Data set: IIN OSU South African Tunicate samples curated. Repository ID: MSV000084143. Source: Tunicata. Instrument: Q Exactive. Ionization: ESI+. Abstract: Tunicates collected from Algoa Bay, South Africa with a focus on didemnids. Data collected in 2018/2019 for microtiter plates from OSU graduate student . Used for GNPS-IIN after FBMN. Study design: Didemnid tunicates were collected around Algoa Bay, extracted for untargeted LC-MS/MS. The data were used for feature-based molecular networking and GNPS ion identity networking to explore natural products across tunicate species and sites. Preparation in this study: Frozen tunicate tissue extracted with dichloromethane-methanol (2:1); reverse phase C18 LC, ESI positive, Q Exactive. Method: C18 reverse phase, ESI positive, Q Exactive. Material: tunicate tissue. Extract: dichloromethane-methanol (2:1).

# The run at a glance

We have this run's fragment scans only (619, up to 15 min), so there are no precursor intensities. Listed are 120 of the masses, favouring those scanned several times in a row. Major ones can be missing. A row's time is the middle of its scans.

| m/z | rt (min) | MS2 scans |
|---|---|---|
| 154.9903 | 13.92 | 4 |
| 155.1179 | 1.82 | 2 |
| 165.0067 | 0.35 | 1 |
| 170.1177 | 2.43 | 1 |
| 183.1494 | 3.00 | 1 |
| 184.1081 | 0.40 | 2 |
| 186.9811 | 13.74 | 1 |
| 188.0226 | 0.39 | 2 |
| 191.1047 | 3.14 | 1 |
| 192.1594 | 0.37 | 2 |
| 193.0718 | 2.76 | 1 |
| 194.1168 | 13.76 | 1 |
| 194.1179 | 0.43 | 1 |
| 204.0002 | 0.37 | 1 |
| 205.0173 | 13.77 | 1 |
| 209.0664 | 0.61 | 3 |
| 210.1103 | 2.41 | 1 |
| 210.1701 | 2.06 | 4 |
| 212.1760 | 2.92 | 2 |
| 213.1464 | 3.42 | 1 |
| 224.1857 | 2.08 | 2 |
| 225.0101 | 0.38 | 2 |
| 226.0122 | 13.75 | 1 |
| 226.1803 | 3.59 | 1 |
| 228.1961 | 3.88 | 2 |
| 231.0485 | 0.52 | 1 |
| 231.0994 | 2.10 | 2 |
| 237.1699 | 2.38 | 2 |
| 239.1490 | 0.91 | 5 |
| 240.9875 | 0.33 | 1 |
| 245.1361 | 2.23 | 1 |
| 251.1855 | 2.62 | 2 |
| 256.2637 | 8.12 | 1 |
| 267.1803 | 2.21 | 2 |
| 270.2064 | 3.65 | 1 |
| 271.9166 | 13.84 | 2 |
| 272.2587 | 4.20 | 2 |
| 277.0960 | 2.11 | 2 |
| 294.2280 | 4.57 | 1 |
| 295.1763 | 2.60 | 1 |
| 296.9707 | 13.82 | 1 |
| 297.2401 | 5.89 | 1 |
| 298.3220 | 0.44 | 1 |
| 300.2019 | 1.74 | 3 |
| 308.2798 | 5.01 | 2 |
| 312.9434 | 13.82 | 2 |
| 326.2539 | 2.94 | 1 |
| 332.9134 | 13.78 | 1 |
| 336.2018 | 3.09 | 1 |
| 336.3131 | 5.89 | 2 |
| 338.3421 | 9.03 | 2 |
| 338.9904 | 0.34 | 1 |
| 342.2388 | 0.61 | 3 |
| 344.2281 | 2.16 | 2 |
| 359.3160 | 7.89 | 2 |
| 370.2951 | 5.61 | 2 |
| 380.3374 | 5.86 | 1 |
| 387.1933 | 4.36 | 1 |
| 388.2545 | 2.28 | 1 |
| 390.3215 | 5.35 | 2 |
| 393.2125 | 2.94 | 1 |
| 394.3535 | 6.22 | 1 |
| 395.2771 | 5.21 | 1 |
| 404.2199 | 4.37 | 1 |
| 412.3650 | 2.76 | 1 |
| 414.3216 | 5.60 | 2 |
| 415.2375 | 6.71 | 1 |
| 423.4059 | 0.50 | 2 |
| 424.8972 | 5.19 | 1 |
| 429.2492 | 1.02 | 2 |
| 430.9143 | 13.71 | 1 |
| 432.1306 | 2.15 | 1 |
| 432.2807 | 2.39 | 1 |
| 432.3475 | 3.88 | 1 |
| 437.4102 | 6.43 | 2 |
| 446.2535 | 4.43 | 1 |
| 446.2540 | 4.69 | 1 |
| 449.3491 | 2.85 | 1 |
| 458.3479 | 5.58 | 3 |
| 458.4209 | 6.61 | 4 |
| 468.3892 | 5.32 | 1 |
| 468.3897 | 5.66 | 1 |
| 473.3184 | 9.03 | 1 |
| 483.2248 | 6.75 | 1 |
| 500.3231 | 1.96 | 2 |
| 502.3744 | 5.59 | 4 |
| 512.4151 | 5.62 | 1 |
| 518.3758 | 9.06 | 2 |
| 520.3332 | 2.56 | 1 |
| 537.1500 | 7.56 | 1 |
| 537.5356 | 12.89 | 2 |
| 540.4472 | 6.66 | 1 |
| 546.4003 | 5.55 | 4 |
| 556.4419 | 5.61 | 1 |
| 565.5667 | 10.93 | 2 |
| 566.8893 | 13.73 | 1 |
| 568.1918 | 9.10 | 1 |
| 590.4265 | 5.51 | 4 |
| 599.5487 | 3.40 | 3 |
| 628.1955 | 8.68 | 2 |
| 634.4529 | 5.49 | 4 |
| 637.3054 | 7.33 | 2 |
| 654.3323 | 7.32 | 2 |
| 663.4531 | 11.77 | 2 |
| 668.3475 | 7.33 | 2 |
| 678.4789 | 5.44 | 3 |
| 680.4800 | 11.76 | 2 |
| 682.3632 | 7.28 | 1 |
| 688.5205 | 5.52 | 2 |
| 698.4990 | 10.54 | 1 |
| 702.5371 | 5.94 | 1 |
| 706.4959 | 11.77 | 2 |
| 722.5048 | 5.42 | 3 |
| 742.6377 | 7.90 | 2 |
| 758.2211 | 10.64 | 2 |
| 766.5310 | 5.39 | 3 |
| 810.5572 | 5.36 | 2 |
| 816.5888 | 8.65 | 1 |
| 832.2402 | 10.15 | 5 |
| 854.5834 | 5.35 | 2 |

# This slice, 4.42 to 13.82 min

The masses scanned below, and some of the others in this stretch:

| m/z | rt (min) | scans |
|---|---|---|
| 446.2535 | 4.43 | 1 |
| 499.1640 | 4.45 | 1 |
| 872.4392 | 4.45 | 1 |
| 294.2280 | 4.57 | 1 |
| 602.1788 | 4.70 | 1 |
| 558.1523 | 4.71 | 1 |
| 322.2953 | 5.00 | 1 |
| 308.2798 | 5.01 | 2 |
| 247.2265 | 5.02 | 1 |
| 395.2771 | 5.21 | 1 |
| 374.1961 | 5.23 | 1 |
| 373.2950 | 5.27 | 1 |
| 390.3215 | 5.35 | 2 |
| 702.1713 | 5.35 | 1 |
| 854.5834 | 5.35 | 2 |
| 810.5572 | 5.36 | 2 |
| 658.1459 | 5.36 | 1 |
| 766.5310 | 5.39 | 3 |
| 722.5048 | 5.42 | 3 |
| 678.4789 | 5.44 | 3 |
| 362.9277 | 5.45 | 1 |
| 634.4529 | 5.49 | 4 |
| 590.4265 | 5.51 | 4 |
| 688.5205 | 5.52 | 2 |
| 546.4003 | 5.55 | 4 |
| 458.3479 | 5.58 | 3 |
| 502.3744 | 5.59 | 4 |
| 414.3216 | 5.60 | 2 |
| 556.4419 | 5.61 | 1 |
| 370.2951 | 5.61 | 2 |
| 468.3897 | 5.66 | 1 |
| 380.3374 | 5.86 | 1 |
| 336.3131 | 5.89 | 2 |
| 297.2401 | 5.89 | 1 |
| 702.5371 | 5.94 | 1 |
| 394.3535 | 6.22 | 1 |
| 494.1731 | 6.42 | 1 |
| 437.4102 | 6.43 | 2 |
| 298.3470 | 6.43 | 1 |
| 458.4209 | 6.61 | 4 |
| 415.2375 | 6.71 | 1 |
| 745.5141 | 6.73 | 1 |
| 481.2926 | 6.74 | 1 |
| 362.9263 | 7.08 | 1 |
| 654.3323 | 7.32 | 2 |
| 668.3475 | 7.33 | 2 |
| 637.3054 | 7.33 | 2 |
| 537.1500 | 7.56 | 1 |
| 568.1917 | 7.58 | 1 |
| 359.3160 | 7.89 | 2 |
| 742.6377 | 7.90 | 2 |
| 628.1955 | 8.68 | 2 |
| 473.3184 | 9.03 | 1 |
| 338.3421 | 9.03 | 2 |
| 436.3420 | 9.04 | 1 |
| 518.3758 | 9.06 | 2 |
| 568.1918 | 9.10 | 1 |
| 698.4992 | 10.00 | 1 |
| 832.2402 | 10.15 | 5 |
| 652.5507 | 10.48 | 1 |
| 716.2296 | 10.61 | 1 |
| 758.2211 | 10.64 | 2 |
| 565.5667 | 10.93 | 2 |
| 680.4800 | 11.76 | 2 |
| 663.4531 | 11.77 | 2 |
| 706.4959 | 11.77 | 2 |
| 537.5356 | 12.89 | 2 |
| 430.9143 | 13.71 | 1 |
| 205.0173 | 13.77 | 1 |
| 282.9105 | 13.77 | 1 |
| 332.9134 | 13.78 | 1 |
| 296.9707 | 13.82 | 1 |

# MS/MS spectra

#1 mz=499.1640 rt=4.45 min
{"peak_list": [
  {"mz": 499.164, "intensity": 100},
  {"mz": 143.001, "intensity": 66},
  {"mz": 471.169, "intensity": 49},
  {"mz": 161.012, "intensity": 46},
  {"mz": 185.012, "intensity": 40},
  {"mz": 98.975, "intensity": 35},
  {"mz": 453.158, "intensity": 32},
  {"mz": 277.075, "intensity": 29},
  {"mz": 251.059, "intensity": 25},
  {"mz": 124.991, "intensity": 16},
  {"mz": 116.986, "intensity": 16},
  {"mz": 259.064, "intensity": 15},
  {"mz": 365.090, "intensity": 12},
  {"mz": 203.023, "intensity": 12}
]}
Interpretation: Losses from the precursor: CO to 471.169, CH2O2 to 453.158. Candidate ion formulas, none certain: C23H33O8P2+, score 0.20.

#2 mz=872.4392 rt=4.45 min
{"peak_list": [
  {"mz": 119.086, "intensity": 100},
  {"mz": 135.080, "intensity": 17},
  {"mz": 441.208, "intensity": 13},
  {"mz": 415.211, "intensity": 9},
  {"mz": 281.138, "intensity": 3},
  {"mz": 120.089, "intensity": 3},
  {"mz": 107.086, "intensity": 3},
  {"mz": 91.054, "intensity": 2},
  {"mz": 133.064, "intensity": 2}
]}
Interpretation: Fragments with one fitting formula: 135.080 C9H11O+, 119.086 C9H11+.

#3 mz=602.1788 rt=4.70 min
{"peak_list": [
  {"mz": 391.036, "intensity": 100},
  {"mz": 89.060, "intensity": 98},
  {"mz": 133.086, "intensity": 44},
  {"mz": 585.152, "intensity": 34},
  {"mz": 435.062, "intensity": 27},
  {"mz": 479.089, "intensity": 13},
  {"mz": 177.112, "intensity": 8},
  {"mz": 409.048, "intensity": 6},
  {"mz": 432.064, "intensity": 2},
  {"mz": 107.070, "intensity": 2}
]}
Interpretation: Losses from the precursor: NH3 to 585.152. Fragments with one fitting formula: 133.086 C6H13O3+, 89.060 C4H9O2+.

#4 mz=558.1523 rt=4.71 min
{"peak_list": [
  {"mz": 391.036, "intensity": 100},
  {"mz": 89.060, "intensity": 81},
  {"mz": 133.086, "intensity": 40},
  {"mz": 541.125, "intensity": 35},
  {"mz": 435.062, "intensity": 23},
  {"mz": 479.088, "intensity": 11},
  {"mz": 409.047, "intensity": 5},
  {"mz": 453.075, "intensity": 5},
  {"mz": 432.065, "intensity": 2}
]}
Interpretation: Losses from the precursor: NH3 to 541.125. Fragments with one fitting formula: 133.086 C6H13O3+, 89.060 C4H9O2+. Candidate ion formulas, none certain: C24H29N3NaO9S+, score 0.15.

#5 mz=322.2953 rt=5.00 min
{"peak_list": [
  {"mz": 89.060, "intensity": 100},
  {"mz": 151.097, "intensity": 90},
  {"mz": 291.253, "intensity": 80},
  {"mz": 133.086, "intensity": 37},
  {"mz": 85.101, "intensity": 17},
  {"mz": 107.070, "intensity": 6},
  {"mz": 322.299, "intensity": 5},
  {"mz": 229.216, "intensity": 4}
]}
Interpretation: [M+NH4]+ of C17H36O4; a weak lead is 2-[2-(2-undecoxyethoxy)ethoxy]ethanol, CCCCCCCCCCCOCCOCCOCCO or something close to it. Likely class: Organooxygen compounds.
Peaks: 85.101 C6H13+; 107.070 C4H11O3+; 151.097 C6H15O4+; 229.216 C14H29O2+; 291.253 C16H35O4+; 322.299 precursor

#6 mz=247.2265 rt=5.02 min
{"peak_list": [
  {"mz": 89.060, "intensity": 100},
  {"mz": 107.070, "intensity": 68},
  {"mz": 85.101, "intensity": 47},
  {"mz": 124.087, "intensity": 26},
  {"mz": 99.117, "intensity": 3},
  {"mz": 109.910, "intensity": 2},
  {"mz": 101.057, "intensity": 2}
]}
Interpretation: [M+H]+ of C14H30O3; a weak lead is 2-(2-decoxyethoxy)ethanol, CCCCCCCCCCOCCOCCO or something close to it. Likely class: Organooxygen compounds.
Peaks: 85.101 C6H13+; 107.070 C4H11O3+

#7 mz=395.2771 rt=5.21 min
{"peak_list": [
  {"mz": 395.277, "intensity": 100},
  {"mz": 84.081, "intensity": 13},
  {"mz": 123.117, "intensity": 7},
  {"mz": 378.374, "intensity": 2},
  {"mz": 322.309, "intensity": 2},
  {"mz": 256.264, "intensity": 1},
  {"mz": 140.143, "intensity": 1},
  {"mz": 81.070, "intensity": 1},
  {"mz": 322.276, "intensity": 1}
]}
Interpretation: Fragments with one fitting formula: 140.143 C9H18N+, 123.117 C9H15+, 84.081 C5H10N+, 81.070 C6H9+.

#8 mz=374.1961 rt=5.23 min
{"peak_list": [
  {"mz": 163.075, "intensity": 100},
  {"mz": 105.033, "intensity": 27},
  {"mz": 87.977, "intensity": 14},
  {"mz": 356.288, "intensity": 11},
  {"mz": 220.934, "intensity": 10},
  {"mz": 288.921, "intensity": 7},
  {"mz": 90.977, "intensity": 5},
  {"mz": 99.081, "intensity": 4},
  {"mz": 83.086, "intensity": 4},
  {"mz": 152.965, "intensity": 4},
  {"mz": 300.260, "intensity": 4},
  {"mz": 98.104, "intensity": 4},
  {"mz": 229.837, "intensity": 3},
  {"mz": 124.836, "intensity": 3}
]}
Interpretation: Tentative composition C21H28NO5+.
Ranked candidates for C21H24O5 [M+NH4]+: 0.12 CC(COC(C)C(C)OC(=O)c1ccccc1)OC(=O)c1ccccc1 (in silico); 0.88 something else
Peaks: 83.086 C6H11+; 99.081 C6H11O+; 105.033 C7H5O+; 163.075 C10H11O2+

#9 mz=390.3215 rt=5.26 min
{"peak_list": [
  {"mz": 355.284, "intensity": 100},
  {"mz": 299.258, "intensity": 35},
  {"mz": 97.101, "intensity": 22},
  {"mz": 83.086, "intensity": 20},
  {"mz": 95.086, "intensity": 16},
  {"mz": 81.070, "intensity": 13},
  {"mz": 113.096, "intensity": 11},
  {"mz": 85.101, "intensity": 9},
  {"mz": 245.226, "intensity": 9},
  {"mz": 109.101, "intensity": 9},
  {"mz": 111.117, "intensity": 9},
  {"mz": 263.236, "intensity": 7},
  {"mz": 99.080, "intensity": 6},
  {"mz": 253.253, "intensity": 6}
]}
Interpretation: Likely the lipid MG 18:1;O (C21H40O5, [M+NH4]+).
Peaks: 81.070 C6H9+; 83.086 C6H11+; 85.101 C6H13+; 95.086 C7H11+; 97.101 C7H13+; 99.080 C6H11O+; 109.101 C8H13+; 111.117 C8H15+; 113.096 C7H13O+; 245.226 C18H29+; 253.253 C17H33O+; 263.236 C18H31O+; 299.258 C18H35O3+; 355.284 C21H39O4+

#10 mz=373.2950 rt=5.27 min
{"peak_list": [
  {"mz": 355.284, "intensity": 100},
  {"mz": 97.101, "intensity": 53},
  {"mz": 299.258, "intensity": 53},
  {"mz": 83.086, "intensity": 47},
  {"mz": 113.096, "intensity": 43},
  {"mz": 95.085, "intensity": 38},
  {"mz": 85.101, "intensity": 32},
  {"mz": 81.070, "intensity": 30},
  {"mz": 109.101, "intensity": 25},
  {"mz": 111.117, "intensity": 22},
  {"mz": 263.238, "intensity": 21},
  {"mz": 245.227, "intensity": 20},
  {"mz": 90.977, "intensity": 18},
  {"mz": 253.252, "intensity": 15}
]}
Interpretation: Comes out with scan 9, and together they fit one molecule, C21H40O5, as [M+NH4]+ there and [M+H]+ here. That would make the ion C21H41O5+.
Peaks: 81.070 C6H9+; 83.086 C6H11+; 85.101 C6H13+; 95.085 C7H11+; 97.101 C7H13+; 109.101 C8H13+; 111.117 C8H15+; 113.096 C7H13O+; 245.227 C18H29+; 253.252 C17H33O+; 263.238 C18H31O+; 299.258 C18H35O3+; 355.284 C21H39O4+

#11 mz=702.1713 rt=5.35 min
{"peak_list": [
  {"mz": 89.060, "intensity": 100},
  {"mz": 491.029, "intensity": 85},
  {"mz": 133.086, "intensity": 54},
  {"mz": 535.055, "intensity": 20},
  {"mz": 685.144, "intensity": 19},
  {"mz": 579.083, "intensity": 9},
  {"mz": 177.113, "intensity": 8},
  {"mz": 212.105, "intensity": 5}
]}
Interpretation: Losses from the precursor: NH3 to 685.144. Fragments with one fitting formula: 133.086 C6H13O3+, 89.060 C4H9O2+.

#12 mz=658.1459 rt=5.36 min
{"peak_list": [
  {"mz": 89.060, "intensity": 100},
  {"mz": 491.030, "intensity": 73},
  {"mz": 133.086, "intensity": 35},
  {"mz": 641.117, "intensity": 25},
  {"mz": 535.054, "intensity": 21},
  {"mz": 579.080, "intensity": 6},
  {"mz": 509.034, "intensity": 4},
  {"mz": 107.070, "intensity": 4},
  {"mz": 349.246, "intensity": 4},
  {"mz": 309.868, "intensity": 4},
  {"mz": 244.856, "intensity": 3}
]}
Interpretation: Losses from the precursor: NH3 to 641.117. Fragments with one fitting formula: 133.086 C6H13O3+, 89.060 C4H9O2+.

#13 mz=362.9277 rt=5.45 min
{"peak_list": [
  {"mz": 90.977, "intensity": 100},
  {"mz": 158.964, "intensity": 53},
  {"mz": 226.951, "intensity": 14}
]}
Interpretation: Reads as salt cluster ion.

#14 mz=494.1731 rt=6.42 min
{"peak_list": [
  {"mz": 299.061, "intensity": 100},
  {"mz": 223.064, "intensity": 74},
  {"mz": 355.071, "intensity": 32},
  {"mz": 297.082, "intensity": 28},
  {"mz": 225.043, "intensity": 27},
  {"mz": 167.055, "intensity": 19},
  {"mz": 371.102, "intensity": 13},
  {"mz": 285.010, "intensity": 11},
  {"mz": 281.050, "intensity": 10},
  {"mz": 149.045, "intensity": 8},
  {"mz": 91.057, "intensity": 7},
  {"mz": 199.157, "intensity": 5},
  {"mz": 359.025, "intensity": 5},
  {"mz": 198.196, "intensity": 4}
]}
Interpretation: Reads as siloxane background ion.

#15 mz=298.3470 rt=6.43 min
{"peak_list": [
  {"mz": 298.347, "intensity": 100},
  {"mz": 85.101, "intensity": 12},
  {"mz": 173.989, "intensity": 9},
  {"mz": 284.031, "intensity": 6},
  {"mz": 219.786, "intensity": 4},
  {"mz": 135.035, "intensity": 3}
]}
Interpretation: Composition C20H44N+; not identified further.

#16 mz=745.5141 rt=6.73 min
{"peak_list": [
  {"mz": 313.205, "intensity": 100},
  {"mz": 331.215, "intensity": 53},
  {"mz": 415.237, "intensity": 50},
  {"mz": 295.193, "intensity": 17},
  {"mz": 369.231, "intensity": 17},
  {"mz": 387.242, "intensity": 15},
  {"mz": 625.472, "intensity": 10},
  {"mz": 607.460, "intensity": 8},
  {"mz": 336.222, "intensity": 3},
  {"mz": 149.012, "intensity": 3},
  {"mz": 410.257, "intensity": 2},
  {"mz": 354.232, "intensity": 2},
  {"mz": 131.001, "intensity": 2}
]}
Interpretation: Candidate ion formulas, none certain: C39H74N2O9P+, score 0.09.

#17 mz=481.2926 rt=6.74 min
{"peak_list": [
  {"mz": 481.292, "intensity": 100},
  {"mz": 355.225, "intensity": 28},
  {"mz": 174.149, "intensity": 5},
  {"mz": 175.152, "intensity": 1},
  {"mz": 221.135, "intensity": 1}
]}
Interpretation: Ion C28H42NaO5+, likely [M+Na]+ of C28H42O5; structure open. Likely class: Prenol lipids. Another ion of the same compound would help confirm this.
Peaks: 355.225 C21H32NaO3+; 481.292 precursor

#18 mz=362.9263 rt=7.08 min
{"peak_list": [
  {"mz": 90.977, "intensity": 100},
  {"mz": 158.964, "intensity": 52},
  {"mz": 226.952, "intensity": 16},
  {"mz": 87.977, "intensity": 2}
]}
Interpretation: Reads as salt cluster ion.

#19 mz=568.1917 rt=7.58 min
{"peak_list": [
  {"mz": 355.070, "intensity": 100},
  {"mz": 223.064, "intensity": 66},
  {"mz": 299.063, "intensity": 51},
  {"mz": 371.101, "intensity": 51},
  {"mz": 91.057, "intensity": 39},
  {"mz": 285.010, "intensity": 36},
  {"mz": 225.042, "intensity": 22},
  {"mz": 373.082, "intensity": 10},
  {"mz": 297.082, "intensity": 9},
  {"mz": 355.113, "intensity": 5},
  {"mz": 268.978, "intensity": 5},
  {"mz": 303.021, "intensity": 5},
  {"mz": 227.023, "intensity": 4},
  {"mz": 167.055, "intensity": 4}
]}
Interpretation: Reads as siloxane background ion.

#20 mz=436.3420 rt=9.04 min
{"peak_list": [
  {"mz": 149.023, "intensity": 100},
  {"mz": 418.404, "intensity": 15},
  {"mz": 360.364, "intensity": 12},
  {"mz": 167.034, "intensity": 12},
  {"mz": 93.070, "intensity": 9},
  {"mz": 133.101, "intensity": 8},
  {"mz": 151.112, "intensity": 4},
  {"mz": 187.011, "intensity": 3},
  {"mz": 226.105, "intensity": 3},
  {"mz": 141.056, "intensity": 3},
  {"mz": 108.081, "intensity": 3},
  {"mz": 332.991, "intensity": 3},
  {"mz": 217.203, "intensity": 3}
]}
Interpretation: Tentative composition C26H46NO4+.
Peaks: 93.070 C7H9+; 133.101 C10H13+; 149.023 C8H5O3+; 167.034 C8H7O4+

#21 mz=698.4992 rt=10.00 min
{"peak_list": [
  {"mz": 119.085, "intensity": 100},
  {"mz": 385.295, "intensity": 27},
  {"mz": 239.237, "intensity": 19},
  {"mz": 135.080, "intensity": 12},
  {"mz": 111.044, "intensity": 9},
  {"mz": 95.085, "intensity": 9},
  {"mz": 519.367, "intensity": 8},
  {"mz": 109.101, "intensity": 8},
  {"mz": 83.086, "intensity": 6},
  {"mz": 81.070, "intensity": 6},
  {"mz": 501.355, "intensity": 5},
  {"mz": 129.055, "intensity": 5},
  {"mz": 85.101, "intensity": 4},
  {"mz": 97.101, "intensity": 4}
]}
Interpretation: Candidate ion formulas, none certain: C42H68NO7+, score 0.72. If right, neutral C42H67NO7, [M+H]+. Assuming C42H68NO7+: peaks explained: 519.367 C31H51O6+, 501.355 C31H49O5+, 385.295 C22H41O5+, 239.237 C16H31O+, 135.080 C9H11O+, 129.055 C6H9O3+, 119.085 C9H11+, 111.044 C6H7O2+, 109.101 C8H13+, 97.101 C7H13+, 95.085 C7H11+, 85.101 C6H13+, 83.086 C6H11+, 81.070 C6H9+.

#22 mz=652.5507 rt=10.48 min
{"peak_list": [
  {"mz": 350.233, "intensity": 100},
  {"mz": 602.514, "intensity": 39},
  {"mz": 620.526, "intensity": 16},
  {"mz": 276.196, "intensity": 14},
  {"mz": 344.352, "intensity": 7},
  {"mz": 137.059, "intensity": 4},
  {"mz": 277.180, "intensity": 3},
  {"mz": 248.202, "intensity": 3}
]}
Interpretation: Ion C39H74NO6+, likely [M+H]+ of C39H73NO6; structure open.
Peaks: 137.059 C8H9O2+; 276.196 C17H26NO2+; 344.352 C21H46NO2+; 350.233 C20H32NO4+; 602.514 C38H68NO4+; 620.526 C38H70NO5+

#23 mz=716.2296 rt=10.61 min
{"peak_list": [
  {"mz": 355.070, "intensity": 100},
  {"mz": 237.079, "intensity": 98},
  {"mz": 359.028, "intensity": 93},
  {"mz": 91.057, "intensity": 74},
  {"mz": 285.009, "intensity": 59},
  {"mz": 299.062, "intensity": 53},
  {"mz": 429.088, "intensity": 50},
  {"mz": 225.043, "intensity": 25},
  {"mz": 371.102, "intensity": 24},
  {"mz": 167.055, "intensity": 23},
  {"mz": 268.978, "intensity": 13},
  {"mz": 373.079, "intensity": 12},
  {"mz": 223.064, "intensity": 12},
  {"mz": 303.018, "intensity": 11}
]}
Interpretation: Reads as siloxane background ion.

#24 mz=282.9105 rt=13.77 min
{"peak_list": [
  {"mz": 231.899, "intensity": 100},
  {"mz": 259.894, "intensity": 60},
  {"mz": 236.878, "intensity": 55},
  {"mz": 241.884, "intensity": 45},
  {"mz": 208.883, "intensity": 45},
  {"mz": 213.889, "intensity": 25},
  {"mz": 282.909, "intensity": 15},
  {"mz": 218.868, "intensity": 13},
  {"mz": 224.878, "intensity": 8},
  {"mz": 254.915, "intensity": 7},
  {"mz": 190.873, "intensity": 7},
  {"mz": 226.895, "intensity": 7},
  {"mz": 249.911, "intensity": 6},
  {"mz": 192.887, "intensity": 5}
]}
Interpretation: Reads as inorganic or metal-containing ion.

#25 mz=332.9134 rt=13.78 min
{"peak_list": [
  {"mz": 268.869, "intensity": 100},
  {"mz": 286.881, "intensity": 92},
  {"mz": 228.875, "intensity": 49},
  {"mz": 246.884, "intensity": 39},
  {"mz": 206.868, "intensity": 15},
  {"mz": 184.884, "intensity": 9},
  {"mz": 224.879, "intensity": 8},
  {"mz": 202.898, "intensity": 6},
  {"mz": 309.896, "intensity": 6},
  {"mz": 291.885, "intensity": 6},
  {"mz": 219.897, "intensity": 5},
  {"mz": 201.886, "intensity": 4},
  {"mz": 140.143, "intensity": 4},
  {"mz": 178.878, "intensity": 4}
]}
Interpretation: Reads as inorganic or metal-containing ion.

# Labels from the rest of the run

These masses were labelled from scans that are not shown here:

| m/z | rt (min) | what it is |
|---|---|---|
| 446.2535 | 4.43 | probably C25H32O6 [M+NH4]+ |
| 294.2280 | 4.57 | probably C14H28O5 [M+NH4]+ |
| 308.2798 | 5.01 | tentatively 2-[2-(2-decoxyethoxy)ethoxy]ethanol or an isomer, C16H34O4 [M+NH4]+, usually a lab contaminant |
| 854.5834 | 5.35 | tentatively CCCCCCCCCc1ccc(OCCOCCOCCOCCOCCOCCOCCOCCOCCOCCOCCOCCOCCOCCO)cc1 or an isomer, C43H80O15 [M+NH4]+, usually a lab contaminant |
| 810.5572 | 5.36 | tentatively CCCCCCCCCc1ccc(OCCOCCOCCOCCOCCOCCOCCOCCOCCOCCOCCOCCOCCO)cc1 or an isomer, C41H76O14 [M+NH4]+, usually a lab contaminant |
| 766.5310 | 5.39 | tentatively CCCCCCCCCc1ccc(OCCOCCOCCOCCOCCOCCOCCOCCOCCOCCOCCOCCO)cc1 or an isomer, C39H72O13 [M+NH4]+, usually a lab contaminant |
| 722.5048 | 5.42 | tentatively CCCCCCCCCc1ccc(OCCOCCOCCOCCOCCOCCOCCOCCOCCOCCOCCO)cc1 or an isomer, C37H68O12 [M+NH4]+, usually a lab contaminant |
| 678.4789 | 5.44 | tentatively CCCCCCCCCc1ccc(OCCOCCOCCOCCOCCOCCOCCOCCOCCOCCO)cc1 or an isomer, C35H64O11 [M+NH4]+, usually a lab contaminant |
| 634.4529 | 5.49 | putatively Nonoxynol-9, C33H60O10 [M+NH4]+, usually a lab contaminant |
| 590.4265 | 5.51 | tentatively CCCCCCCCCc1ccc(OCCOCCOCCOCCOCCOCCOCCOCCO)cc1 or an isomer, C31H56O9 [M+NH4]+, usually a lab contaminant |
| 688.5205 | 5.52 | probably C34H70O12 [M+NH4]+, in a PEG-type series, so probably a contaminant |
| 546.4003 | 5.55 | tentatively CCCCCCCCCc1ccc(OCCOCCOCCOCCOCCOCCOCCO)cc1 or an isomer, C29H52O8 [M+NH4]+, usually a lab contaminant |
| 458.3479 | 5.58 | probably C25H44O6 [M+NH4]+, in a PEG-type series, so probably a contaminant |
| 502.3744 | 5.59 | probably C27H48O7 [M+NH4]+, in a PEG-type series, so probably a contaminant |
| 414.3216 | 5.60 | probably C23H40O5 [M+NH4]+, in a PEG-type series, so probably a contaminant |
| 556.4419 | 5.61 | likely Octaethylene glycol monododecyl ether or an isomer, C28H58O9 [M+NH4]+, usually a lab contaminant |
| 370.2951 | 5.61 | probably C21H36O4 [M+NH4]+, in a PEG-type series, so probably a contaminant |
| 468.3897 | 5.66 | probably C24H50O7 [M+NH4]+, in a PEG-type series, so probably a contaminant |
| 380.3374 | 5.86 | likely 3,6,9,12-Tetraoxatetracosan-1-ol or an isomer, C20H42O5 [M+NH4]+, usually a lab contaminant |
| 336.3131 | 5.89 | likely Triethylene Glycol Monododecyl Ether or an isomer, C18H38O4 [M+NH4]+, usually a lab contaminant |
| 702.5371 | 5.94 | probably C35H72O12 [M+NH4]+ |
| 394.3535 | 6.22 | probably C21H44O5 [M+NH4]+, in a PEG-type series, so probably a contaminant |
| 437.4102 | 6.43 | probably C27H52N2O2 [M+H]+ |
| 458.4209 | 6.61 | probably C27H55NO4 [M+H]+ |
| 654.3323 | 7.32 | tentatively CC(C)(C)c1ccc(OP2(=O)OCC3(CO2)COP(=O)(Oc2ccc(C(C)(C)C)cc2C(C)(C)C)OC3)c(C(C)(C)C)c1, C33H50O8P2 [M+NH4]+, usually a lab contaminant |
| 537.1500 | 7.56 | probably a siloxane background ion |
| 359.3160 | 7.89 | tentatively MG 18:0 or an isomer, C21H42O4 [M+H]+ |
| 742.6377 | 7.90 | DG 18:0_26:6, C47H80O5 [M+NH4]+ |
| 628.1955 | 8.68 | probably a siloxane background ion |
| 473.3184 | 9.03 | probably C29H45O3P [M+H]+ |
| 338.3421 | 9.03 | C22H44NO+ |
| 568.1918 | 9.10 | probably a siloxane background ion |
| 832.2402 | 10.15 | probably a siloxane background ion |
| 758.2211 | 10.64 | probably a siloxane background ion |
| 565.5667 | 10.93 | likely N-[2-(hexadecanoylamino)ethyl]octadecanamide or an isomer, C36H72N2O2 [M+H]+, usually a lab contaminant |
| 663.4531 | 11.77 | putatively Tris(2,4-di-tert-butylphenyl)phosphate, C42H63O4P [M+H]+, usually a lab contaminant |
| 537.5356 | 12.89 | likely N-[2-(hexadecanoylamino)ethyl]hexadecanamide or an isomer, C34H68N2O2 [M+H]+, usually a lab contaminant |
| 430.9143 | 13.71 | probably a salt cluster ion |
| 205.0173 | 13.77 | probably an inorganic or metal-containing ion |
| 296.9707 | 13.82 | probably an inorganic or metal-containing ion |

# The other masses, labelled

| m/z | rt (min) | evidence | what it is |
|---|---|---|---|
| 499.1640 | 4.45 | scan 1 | unknown |
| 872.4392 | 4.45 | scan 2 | unknown |
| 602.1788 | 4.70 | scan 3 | unknown |
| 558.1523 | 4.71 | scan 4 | unknown |
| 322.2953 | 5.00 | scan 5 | tentatively 2-[2-(2-undecoxyethoxy)ethoxy]ethanol or an isomer, C17H36O4 [M+NH4]+, usually a lab contaminant |
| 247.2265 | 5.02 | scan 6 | tentatively 2-(2-decoxyethoxy)ethanol or an isomer, C14H30O3 [M+H]+, usually a lab contaminant |
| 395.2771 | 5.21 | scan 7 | unknown |
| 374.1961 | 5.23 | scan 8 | tentatively C21H28NO5+ |
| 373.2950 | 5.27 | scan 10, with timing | probably [M+H]+ of the molecule that gives 390.3215 (likely MG 18:1;O) |
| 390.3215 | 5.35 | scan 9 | likely MG 18:1;O, C21H40O5 [M+NH4]+ |
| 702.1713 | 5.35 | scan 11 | unknown |
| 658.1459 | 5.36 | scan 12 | unknown |
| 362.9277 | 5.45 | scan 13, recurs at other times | probably a salt cluster ion (perhaps background, or a peak's tail) |
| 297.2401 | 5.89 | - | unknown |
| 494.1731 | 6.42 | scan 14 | probably a siloxane background ion |
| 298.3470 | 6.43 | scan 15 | probably C20H44N+ |
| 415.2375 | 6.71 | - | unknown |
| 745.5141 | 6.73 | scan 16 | unknown |
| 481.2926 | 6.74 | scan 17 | probably C28H42O5 [M+Na]+ |
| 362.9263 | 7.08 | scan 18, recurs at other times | probably a salt cluster ion (perhaps background, or a peak's tail) |
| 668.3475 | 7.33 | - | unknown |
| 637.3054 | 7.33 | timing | probably [M+H]+ of the molecule that gives 654.3323 (C33H50O8P2), usually a lab contaminant |
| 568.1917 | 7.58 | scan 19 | probably a siloxane background ion |
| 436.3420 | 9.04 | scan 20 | tentatively C26H46NO4+ |
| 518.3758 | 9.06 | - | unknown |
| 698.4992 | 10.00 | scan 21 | unknown |
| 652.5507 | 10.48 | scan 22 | probably C39H73NO6 [M+H]+ |
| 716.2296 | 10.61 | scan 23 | probably a siloxane background ion |
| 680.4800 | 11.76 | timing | probably [M+NH4]+ of the molecule that gives 663.4531 (putatively Tris(2,4-di-tert-butylphenyl)phosphate), usually a lab contaminant |
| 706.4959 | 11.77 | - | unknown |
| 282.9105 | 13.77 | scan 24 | probably an inorganic or metal-containing ion |
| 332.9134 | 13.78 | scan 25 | probably an inorganic or metal-containing ion |

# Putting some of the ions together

- At 5.35 min, 2 masses probably come from one molecule, likely MG 18:1;O (C21H40O5): 390.3215 [M+NH4]+ and 373.2950 [M+H]+.
- At 7.32 min, 2 masses probably come from one molecule, tentatively CC(C)(C)c1ccc(OP2(=O)OCC3(CO2)COP(=O)(Oc2ccc(C(C)(C)C)cc2C(C)(C)C)OC3)c(C(C)(C)C)c1 (C33H50O8P2), usually a lab contaminant: 654.3323 [M+NH4]+ and 637.3054 [M+H]+.
- At 11.77 min, 2 masses probably come from one molecule, putatively Tris(2,4-di-tert-butylphenyl)phosphate (C42H63O4P), usually a lab contaminant: 663.4531 [M+H]+ and 680.4800 [M+NH4]+.